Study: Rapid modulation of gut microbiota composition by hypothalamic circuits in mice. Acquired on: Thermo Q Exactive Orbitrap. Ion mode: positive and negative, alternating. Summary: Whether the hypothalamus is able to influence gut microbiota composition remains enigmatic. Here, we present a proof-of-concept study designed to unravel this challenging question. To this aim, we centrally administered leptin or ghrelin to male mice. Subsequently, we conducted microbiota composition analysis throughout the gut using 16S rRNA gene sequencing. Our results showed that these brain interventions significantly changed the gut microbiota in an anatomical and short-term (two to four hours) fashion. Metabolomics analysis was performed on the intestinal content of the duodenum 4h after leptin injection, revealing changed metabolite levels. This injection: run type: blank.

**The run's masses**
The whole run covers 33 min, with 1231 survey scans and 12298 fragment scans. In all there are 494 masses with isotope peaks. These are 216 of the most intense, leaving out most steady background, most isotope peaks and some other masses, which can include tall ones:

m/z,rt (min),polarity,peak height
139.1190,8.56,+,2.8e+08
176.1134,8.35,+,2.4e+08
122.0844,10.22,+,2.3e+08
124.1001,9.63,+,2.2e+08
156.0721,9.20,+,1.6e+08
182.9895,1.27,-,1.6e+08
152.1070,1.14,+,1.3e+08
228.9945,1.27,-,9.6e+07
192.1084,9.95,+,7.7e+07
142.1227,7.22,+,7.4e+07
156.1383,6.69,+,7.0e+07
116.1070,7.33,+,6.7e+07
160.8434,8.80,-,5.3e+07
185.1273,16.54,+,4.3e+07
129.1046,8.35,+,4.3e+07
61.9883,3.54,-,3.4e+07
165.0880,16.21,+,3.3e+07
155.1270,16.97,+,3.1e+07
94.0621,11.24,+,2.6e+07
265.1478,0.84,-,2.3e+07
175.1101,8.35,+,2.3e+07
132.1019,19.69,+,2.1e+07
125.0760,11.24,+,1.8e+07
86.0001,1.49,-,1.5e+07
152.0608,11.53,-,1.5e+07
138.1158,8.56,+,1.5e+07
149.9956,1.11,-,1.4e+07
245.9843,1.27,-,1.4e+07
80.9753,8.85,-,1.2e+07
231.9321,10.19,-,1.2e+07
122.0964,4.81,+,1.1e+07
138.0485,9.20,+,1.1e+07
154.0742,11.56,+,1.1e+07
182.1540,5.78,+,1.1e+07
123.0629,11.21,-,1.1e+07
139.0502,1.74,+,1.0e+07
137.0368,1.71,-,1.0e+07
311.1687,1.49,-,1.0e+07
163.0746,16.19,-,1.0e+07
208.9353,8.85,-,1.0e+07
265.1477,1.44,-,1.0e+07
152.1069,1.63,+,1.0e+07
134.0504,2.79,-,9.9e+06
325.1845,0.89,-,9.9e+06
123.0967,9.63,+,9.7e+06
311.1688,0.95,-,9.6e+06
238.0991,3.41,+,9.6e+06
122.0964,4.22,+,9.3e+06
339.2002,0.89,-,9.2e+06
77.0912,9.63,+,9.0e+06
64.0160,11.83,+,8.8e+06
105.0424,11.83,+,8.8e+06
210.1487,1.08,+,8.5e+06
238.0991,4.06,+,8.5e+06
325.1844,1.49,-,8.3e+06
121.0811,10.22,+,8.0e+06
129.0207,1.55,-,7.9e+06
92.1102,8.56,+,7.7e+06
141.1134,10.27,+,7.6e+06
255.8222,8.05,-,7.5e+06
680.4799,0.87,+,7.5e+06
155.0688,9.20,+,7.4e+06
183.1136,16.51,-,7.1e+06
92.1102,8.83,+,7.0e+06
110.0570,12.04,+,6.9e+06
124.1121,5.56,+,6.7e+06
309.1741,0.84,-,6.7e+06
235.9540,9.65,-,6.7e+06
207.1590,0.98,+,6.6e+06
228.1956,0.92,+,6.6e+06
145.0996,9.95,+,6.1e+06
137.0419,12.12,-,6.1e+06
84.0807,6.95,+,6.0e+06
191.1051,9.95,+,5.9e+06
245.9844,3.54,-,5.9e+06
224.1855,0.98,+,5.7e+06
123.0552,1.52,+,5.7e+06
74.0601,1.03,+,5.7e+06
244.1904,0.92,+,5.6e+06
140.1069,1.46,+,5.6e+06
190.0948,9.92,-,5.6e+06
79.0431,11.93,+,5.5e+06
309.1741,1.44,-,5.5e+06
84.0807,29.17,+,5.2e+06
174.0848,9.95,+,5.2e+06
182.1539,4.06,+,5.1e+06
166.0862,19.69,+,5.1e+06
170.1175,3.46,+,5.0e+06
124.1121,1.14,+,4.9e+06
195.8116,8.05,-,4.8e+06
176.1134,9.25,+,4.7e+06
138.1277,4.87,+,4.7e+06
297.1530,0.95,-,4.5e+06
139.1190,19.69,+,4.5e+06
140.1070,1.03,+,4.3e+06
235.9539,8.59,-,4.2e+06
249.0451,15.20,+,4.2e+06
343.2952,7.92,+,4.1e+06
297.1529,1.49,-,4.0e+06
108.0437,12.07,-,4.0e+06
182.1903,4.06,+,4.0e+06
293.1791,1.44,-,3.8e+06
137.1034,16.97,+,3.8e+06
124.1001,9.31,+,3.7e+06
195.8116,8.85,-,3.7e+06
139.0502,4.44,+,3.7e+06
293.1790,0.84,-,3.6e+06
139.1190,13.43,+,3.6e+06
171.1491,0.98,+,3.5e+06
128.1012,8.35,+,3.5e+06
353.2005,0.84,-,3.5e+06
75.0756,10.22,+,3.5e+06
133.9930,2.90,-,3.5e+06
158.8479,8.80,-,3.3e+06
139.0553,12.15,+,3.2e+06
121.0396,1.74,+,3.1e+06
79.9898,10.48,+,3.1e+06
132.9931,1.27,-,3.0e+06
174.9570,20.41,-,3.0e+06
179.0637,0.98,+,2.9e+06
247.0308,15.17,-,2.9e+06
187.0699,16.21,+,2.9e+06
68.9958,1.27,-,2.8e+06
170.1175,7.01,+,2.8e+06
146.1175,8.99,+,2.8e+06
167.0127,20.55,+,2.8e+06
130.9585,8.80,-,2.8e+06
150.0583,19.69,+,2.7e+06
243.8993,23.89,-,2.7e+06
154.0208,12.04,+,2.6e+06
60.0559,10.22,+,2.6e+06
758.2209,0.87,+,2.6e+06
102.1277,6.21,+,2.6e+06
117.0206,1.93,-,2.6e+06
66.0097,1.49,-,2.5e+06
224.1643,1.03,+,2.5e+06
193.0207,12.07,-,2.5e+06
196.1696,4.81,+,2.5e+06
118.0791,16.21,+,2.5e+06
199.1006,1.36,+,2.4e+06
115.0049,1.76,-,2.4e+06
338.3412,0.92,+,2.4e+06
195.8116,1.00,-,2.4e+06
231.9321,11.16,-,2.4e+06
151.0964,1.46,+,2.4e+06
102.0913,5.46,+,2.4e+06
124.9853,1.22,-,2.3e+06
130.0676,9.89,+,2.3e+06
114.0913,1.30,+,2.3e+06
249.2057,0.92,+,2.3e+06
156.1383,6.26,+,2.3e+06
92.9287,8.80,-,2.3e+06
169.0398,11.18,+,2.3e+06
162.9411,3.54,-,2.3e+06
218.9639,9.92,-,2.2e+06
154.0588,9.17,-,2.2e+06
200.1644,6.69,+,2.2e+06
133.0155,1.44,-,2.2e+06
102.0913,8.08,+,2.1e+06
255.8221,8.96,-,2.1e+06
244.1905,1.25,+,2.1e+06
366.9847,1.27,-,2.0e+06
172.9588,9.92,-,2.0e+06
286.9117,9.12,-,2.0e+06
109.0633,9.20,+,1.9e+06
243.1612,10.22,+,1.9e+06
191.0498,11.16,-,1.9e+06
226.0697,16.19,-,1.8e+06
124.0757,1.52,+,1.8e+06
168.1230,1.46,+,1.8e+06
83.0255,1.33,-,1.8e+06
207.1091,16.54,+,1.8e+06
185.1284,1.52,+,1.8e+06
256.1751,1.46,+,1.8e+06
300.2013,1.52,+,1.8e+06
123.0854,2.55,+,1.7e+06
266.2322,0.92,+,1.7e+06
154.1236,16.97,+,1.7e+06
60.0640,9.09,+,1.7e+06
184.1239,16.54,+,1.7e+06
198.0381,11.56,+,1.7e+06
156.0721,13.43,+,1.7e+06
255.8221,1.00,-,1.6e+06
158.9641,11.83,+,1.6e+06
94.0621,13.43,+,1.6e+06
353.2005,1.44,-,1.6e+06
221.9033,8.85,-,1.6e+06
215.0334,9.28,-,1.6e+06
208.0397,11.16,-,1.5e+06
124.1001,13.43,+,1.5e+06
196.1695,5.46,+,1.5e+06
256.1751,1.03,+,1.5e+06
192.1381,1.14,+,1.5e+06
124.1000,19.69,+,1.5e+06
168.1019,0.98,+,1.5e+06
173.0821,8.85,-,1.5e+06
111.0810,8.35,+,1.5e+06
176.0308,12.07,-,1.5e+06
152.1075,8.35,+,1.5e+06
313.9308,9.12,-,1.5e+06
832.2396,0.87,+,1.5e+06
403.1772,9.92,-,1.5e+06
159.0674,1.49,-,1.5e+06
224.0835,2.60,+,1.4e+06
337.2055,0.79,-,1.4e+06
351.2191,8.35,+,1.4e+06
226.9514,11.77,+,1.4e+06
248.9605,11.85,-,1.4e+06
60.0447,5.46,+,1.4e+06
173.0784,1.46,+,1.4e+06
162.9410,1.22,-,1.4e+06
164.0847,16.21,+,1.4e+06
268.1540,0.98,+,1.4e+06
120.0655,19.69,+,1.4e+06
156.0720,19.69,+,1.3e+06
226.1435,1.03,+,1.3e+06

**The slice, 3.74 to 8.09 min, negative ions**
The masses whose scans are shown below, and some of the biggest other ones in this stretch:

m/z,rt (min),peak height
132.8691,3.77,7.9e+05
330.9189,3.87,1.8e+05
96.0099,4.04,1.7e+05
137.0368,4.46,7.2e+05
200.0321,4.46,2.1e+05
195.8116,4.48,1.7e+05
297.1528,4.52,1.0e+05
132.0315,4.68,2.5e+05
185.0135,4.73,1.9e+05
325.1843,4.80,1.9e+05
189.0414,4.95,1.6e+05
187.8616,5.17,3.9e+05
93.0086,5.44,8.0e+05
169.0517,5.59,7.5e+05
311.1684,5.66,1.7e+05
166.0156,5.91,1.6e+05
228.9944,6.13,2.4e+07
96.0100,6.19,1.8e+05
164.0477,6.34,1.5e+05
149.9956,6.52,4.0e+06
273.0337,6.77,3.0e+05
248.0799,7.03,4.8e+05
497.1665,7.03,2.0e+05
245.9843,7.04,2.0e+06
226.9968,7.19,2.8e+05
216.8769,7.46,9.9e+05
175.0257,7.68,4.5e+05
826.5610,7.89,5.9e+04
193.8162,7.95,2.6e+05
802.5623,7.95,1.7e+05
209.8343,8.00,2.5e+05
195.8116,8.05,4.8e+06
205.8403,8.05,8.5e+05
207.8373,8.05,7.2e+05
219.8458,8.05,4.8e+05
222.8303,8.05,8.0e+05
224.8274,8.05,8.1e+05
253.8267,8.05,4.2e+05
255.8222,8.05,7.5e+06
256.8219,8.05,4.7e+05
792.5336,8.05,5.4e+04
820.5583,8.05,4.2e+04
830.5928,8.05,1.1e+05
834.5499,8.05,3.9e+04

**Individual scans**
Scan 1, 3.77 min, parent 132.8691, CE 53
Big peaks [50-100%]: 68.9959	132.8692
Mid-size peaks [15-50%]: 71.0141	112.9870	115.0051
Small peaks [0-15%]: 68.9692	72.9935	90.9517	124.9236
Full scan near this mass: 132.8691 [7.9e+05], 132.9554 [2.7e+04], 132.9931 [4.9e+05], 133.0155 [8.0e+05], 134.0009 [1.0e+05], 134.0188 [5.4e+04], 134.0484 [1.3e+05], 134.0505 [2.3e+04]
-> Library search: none. Formula: undetermined. The spectrum may be mixed.

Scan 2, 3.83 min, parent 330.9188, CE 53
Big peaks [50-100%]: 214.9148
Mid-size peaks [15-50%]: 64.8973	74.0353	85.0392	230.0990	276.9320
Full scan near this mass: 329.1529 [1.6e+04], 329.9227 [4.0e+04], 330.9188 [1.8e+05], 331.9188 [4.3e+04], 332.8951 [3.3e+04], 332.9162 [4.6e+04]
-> Likely inorganic or metal-containing ion. Confidence 0.65.

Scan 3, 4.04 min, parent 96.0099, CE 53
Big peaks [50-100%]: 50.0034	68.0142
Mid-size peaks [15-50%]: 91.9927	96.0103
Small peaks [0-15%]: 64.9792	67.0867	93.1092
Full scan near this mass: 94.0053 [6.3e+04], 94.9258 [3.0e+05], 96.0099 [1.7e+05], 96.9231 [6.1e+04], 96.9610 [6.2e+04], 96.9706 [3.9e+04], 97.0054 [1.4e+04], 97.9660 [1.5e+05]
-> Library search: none. Formula: undetermined. Losses from the precursor: CO to 68.0142, CH2O2 to 50.0034.

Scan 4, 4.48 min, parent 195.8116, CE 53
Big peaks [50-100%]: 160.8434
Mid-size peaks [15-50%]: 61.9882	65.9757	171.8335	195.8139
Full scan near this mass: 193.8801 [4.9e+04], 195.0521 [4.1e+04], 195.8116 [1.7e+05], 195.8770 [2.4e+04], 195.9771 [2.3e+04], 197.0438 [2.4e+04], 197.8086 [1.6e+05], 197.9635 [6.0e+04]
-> Likely inorganic or metal-containing ion. Confidence 0.65.

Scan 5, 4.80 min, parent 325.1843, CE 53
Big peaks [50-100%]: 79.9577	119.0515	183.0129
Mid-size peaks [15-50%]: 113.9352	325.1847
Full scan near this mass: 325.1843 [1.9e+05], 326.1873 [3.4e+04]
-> Ion C18H29O3S-, likely [M-H]- of C18H30O3S; structure open. Confidence 0.97. Class: Benzene and substituted derivatives.
Possible structures for C18H30O3S [M-H]- (probability):
4-dodecan-3-ylbenzenesulfonic acid, CCCCCCCCCC(CC)c1ccc(S(=O)(=O)O)cc1 14%
2-dodecan-3-ylbenzenesulfonic acid, CCCCCCCCCC(CC)c1ccccc1S(=O)(=O)O 5%
4-dodecan-2-ylbenzenesulfonic acid, CCCCCCCCCCC(C)c1ccc(S(=O)(=O)O)cc1 5%
something else 76%
Peak assignments:
325.1847: C18H29O3S- precursor
183.0129: C8H7O3S-

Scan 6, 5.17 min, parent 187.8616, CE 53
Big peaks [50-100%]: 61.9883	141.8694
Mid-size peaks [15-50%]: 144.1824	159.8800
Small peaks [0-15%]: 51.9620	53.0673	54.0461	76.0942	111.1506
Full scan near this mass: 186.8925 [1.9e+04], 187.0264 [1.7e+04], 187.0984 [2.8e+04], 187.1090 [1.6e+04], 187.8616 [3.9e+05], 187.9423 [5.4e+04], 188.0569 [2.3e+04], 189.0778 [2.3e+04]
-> Likely inorganic or metal-containing ion. Confidence 0.80.

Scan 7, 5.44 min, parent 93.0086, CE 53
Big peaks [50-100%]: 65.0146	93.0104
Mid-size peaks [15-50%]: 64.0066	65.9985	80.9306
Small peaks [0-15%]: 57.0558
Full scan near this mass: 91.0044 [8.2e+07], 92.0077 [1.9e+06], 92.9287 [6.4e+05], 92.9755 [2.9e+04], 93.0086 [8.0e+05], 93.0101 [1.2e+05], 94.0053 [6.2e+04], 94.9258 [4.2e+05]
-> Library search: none. Formula: undetermined. Losses from the precursor: HCN to 65.9985, CO to 65.0146.

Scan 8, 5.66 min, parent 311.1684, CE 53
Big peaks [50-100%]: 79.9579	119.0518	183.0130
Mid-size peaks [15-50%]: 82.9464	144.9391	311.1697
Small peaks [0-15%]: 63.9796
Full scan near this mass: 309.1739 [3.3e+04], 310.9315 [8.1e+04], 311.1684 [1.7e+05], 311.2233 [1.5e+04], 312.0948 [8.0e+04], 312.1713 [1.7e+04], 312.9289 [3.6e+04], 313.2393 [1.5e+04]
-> Ion C17H27O3S-, likely [M-H]- of C17H28O3S; structure open. Confidence 0.96. Class: Benzene and substituted derivatives.
Possible structures for C17H28O3S [M-H]- (probability):
C11-LAS, CCCCCCC(CCCC)c1ccc(S(=O)(=O)O)cc1 11%
4-undecan-3-ylbenzenesulfonic acid, CCCCCCCCC(CC)c1ccc(S(=O)(=O)O)cc1 7%
4-undecan-6-ylbenzenesulfonic acid, CCCCCC(CCCCC)c1ccc(S(=O)(=O)O)cc1 5%
4-undecan-4-ylbenzenesulfonic acid, CCCCCCCC(CCC)c1ccc(S(=O)(=O)O)cc1 (in silico) 5%
something else 72%
Peak assignments:
311.1697: C17H27O3S- precursor
183.0130: C8H7O3S-

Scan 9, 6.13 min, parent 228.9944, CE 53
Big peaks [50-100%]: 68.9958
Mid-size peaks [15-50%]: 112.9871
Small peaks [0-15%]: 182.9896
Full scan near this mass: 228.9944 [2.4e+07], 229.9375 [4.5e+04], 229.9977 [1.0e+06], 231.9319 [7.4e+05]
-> Composition C4H3F6O4-; not identified further. Confidence 0.99. Class: Organooxygen compounds.
Peak assignments:
182.9896: C3HF6O2- (CH2O2 lost)
68.9958: CF3-

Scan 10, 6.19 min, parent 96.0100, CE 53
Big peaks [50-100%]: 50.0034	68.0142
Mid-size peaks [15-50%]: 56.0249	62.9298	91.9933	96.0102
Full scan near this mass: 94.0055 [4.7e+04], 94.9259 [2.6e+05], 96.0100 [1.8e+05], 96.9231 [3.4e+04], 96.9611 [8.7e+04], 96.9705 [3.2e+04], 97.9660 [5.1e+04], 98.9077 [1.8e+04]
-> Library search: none. Formula: undetermined. Losses from the precursor: CO to 68.0142, CH2O2 to 50.0034.

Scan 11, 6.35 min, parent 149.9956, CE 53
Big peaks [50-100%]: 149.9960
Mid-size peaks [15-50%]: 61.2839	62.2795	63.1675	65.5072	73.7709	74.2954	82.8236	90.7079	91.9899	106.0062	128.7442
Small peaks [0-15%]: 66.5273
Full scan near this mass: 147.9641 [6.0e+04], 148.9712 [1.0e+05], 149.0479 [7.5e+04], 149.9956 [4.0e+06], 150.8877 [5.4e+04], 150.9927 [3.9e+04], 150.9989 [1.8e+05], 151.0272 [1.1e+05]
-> Best ion formula, uncertain: C3H5NO4P-. Much of the strong signal is not assigned to this ion.

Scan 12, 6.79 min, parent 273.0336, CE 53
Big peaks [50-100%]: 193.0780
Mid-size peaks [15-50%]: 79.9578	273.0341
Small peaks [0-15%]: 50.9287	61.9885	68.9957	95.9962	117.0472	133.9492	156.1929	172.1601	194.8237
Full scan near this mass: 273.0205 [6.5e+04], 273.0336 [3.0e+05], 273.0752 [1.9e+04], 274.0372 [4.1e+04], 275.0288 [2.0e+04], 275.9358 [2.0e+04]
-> Composition C13H9N2O3S-; not identified further. Confidence 1.00. Class: Benzimidazoles.
Peak assignments:
273.0341: C13H9N2O3S- precursor
193.0780: C13H9N2- (SO3 lost)
95.9962: C3N2O2-•

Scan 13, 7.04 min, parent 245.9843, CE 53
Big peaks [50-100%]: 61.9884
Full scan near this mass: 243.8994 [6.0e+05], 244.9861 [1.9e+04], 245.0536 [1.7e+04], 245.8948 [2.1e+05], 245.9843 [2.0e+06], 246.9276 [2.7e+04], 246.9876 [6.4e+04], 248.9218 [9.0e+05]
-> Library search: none. Candidate ion formulas, none certain: C4H9NO7PS- 0.19.

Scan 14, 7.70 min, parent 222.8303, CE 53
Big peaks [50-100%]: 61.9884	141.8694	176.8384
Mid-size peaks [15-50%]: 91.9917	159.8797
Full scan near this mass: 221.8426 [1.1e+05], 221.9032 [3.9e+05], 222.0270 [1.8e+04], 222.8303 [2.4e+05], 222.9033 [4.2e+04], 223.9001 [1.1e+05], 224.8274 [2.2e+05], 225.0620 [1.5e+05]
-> Likely inorganic or metal-containing ion. Confidence 0.65.

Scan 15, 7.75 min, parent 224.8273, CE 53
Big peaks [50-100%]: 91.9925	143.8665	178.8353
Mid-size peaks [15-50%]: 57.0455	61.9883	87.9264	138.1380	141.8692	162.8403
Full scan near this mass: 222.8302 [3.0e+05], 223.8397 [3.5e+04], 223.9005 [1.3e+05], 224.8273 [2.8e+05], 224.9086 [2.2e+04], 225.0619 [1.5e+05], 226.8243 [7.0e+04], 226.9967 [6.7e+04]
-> Likely inorganic or metal-containing ion. Confidence 0.80.

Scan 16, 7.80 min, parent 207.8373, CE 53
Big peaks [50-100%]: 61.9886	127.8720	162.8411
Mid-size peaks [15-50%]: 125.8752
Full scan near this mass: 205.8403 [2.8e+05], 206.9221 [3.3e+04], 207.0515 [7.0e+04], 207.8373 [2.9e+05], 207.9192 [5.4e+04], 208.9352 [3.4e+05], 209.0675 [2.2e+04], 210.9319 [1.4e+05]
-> Likely inorganic or metal-containing ion. Confidence 0.80.

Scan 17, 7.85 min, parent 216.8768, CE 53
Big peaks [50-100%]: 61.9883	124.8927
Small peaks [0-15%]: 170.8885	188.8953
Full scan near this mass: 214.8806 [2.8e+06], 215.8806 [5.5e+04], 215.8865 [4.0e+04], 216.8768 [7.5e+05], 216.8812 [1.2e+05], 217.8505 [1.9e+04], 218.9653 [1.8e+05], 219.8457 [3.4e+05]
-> Likely inorganic or metal-containing ion. Confidence 0.80.

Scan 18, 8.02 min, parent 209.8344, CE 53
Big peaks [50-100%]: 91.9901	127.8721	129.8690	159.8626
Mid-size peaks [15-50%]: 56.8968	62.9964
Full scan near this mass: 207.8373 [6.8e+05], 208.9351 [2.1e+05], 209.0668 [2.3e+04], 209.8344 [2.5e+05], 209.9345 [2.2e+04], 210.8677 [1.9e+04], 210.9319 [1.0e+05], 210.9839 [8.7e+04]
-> Likely inorganic or metal-containing ion. Confidence 0.65.

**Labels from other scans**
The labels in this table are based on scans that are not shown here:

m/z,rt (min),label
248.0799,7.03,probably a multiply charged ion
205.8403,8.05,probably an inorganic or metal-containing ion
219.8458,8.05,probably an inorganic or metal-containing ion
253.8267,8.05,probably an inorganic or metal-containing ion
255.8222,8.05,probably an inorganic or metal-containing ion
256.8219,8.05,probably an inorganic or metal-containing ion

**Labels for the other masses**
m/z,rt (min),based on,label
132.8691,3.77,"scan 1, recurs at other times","unlabelled (perhaps background, or a peak's tail)"
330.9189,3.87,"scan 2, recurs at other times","probably an inorganic or metal-containing ion (perhaps background, or a peak's tail)"
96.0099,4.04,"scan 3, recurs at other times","unlabelled (perhaps background, or a peak's tail)"
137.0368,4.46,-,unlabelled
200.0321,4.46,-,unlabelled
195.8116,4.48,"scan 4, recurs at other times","probably an inorganic or metal-containing ion (perhaps background, or a peak's tail)"
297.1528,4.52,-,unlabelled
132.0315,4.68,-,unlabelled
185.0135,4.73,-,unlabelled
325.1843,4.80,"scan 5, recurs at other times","probably C18H30O3S [M-H]- (perhaps background, or a peak's tail)"
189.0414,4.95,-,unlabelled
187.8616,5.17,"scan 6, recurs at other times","probably an inorganic or metal-containing ion (perhaps background, or a peak's tail)"
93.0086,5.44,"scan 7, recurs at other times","unlabelled (perhaps background, or a peak's tail)"
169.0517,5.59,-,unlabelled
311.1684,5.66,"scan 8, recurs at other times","probably C17H28O3S [M-H]- (perhaps background, or a peak's tail)"
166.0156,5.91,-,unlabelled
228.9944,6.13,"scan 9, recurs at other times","C4H3F6O4- (perhaps background, or a peak's tail)"
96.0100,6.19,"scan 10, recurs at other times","unlabelled (perhaps background, or a peak's tail)"
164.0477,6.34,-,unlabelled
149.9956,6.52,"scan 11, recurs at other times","tentatively C3H5NO4P- (the spectrum may be mixed) (perhaps background, or a peak's tail)"
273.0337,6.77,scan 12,C13H9N2O3S-
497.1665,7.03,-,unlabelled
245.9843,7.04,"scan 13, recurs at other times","unlabelled (perhaps background, or a peak's tail)"
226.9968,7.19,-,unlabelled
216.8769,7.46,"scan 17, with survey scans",probably an isotope peak of 214.8806
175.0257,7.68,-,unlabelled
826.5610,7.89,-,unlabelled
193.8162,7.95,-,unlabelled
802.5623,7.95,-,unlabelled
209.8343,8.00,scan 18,probably an inorganic or metal-containing ion
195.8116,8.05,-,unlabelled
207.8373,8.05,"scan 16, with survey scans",probably an isotope peak of 205.8403
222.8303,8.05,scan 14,probably an inorganic or metal-containing ion
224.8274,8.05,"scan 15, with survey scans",probably an isotope peak of 222.8303
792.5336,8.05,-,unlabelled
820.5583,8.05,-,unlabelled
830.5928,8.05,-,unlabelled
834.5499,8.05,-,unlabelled